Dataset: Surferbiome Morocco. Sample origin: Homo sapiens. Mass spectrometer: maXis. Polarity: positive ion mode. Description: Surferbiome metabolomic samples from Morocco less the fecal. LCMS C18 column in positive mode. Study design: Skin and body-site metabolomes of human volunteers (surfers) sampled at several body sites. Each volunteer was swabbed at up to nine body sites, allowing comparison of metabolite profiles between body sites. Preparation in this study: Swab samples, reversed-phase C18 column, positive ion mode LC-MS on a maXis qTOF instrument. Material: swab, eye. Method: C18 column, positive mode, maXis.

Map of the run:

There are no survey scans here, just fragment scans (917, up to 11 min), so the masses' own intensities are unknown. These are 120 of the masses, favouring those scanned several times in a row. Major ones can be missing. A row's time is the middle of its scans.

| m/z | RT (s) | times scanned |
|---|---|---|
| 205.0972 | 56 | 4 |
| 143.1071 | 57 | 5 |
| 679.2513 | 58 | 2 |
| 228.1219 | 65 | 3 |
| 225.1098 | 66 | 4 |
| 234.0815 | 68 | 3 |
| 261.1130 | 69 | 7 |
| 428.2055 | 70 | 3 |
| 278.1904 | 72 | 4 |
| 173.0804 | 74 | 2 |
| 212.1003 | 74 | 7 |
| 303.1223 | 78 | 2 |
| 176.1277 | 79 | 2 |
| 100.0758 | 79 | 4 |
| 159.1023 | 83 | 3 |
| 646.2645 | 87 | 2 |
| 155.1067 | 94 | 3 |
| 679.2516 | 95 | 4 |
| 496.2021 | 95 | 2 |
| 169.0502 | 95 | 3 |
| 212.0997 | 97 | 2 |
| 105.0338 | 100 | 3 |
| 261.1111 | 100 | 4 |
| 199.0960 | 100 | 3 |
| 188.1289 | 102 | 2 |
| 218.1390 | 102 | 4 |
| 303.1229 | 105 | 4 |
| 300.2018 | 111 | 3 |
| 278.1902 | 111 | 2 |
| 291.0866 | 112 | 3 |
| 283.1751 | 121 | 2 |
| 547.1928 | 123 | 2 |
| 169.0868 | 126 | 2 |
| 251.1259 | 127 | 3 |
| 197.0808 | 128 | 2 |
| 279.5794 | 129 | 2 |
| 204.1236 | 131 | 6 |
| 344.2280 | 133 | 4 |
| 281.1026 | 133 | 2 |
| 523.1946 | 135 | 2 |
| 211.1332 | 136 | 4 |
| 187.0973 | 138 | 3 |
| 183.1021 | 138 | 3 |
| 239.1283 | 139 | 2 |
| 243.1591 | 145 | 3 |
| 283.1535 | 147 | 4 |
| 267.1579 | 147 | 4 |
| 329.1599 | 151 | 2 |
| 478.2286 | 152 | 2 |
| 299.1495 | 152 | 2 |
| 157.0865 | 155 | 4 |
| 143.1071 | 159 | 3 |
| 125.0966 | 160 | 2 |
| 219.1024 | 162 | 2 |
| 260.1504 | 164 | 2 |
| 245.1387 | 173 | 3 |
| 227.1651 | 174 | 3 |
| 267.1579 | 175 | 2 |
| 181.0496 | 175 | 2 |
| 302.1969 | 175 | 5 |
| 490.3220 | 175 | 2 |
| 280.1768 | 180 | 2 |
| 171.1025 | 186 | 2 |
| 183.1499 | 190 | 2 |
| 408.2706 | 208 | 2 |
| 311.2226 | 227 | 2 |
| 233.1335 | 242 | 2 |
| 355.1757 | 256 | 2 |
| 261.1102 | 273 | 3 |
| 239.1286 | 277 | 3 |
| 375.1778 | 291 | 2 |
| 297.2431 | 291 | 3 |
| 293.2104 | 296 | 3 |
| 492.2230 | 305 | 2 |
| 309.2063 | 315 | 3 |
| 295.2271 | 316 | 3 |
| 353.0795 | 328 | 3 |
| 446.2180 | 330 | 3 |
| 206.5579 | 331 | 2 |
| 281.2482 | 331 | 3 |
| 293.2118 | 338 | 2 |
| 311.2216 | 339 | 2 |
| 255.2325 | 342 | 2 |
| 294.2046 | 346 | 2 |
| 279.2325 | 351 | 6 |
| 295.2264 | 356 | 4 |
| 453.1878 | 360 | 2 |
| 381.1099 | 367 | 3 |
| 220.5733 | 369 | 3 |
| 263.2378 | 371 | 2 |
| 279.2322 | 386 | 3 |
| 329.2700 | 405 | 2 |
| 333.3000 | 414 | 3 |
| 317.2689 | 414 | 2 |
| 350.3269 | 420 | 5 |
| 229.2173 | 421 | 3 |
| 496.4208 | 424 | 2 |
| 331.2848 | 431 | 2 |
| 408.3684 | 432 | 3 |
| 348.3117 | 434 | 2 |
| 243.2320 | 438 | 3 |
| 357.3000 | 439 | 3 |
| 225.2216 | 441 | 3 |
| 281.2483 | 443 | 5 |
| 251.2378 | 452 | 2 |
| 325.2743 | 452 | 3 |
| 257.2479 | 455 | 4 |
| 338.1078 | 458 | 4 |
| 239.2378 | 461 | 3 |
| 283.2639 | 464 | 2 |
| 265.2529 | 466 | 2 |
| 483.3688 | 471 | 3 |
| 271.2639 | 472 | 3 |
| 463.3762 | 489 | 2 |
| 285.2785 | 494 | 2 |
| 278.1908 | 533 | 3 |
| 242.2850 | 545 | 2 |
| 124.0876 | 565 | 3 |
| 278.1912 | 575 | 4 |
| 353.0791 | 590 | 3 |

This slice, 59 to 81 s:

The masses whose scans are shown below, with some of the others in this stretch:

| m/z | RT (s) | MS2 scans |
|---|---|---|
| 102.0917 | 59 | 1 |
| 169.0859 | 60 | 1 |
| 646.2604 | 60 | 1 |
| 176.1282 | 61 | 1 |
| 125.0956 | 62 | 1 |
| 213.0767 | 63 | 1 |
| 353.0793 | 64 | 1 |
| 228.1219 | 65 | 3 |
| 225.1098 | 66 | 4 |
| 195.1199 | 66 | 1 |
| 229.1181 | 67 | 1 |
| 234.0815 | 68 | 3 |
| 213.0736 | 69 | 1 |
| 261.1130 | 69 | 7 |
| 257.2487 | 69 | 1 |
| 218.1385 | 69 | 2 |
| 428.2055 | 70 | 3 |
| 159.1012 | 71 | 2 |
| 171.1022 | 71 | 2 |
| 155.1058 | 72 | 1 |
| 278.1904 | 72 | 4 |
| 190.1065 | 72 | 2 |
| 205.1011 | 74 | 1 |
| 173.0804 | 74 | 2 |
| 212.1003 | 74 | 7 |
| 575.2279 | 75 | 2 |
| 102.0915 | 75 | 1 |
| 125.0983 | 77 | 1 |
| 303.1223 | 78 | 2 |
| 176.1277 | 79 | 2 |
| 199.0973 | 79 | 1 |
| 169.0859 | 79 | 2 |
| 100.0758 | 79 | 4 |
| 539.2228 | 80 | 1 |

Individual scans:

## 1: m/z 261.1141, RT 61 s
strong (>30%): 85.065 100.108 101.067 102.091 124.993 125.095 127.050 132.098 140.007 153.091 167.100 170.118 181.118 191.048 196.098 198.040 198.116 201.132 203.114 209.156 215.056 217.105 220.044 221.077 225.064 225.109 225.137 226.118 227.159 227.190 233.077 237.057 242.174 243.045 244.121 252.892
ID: Ion formula probably C13H18NaO4+. This ion alone may not settle the call. Much of the strong signal is not assigned to this ion.

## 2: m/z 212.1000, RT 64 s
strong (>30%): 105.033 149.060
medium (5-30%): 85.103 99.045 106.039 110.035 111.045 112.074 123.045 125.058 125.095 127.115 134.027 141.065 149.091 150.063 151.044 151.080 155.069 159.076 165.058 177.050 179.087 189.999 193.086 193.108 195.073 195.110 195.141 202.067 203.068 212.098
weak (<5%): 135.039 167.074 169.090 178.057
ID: Mass differences fit NH3 to 195.073. Formula: undetermined. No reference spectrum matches.

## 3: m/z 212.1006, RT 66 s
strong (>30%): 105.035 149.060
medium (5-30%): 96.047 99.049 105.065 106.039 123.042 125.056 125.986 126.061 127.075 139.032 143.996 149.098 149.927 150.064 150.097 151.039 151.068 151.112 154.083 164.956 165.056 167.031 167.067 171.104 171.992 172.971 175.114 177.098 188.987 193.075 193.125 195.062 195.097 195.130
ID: By mass alone: 105.065 C3H9N2O2+. Formula: undetermined. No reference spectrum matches.

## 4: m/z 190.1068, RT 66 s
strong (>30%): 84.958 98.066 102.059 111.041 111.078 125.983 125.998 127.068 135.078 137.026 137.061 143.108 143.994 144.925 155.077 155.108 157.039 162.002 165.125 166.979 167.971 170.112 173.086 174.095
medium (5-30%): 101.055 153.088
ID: Ion formula probably C8H16NO4+. A better scan would help confirm this. Much of the strong signal is not assigned to this ion.

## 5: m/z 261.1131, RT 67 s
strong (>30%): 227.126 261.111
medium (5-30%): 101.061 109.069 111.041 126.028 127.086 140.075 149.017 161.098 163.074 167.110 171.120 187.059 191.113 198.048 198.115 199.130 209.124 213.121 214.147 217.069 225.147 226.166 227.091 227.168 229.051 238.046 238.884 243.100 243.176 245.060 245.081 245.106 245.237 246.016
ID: Ion formula probably C13H18NaO4+. This ion alone may not settle the call. Much of the strong signal is not assigned to this ion.

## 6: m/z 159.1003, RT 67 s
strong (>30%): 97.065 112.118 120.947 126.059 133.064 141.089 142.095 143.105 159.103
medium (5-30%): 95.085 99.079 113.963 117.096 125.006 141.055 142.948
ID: Mass differences fit H2O to 141.089, C2H4O2 to 99.079, CH2O2 + H2O to 95.085. Formula: undetermined. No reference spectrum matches.

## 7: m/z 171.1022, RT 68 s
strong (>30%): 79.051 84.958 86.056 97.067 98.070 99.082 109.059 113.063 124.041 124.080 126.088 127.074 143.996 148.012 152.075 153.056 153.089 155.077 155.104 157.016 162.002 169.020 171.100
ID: The ion is C9H15O3+. A better scan would help confirm this. Much of the strong signal is not assigned to this ion.

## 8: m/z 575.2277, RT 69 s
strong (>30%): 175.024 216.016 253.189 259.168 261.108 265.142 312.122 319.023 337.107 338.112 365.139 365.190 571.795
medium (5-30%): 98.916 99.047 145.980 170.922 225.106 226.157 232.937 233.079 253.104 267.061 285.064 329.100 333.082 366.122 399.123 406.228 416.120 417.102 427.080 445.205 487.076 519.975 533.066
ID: Ion formula probably C31H36NaO9+. A better scan would help confirm this.

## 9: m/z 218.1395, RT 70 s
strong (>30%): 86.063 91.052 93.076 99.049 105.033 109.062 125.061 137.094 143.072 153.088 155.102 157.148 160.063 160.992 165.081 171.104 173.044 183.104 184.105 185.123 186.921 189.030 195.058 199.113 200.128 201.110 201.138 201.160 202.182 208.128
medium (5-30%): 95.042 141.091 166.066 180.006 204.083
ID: Ion formula probably C10H20NO4+. Much of the strong signal is not assigned to this ion.

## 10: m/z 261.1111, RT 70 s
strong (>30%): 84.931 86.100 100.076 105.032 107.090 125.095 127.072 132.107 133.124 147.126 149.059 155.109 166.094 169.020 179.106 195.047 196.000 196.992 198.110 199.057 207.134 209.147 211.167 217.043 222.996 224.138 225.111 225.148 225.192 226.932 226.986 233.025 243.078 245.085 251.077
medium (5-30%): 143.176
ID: Ion formula probably C13H18NaO4+. This ion alone may not settle the call. Much of the strong signal is not assigned to this ion.

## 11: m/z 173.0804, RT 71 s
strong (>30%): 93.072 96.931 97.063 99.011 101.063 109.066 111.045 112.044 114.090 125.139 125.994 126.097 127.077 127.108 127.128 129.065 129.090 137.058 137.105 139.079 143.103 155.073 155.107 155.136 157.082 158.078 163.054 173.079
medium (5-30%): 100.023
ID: Mass differences fit 2 H2O to 137.058, CO2 to 129.090. Formula: undetermined. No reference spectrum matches.

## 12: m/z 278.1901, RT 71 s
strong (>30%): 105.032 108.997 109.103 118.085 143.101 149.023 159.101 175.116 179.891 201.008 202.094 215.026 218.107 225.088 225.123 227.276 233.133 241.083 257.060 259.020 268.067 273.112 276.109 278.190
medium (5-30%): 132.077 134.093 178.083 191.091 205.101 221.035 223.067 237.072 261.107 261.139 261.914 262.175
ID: Ion formula probably C20H24N+. A better scan would help confirm this. Much of the strong signal is not assigned to this ion.

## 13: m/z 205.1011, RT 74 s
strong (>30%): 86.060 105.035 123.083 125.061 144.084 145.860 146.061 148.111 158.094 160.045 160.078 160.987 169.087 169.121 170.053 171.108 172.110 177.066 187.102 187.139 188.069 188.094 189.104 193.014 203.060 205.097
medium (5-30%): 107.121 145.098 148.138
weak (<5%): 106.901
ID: By mass alone: 123.083 C8H11O+, 86.060 C4H8NO+. Formula: undetermined. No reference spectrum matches.

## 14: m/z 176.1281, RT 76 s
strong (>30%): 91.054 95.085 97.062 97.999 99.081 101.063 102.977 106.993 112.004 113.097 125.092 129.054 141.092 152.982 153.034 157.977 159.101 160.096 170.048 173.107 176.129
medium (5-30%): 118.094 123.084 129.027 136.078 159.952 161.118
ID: Ion formula probably C8H18NO3+.

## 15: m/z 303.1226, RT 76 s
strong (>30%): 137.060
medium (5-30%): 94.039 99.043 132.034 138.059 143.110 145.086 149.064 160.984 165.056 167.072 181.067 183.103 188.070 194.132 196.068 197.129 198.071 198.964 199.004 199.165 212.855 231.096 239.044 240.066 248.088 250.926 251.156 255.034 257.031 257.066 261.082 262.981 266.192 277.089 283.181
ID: Ion formula probably C17H19O5+. A better scan would help confirm this. Much of the strong signal is not assigned to this ion.

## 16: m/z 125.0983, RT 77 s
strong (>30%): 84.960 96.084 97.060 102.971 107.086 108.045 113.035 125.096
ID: The ion is C8H13O+. A better scan would help confirm this. Much of the strong signal is not assigned to this ion.

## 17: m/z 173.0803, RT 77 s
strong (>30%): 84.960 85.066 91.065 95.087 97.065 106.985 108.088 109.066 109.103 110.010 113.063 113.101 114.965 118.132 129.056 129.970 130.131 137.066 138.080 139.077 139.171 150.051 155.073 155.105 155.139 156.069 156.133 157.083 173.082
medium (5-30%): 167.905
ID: Ion formula probably C8H13O4+. A better scan would help confirm this. Much of the strong signal is not assigned to this ion.

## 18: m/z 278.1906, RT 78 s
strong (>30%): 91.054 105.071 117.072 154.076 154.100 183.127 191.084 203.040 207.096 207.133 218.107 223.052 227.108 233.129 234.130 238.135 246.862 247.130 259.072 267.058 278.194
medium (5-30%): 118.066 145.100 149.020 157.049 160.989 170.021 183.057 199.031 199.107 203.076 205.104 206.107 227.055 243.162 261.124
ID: Ion formula probably C20H24N+. A better scan would help confirm this. Much of the strong signal is not assigned to this ion.

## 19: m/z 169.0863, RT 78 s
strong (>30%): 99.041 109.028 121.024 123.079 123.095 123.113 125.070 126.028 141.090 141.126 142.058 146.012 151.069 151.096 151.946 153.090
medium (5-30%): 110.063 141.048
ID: The ion is C9H13O3+. A better scan would help confirm this. Much of the strong signal is not assigned to this ion.

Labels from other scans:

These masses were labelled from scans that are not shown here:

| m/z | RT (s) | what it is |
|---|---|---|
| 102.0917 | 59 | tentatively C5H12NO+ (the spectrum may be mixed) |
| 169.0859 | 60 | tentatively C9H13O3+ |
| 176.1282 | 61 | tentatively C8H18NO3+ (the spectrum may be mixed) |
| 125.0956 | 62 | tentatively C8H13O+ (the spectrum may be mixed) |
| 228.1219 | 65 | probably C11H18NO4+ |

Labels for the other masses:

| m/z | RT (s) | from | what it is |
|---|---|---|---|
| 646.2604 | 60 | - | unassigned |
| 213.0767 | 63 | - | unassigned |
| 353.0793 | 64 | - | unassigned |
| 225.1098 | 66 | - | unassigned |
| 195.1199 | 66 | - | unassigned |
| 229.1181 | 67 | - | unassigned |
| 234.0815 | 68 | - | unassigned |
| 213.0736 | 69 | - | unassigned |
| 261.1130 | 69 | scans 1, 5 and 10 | tentatively C13H18NaO4+ (the spectrum may be mixed) |
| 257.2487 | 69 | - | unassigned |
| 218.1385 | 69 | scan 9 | tentatively C10H20NO4+ (the spectrum may be mixed) |
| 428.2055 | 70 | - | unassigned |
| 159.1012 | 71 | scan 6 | unassigned |
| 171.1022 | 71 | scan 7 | probably C9H15O3+ (the spectrum may be mixed) |
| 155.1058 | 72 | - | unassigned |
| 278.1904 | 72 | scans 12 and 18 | tentatively C20H24N+ (the spectrum may be mixed) |
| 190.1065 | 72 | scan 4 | tentatively C8H16NO4+ (the spectrum may be mixed) |
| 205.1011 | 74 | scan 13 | unassigned |
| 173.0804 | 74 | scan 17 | tentatively C8H13O4+ (the spectrum may be mixed) |
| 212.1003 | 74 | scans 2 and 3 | unassigned |
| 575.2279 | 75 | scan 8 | tentatively C31H36NaO9+ |
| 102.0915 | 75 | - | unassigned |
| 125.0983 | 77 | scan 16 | probably C8H13O+ (the spectrum may be mixed) |
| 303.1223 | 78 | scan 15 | tentatively C17H19O5+ (the spectrum may be mixed) |
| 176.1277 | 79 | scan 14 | tentatively C8H18NO3+ |
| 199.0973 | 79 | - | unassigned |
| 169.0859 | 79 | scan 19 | probably C9H13O3+ (the spectrum may be mixed) |
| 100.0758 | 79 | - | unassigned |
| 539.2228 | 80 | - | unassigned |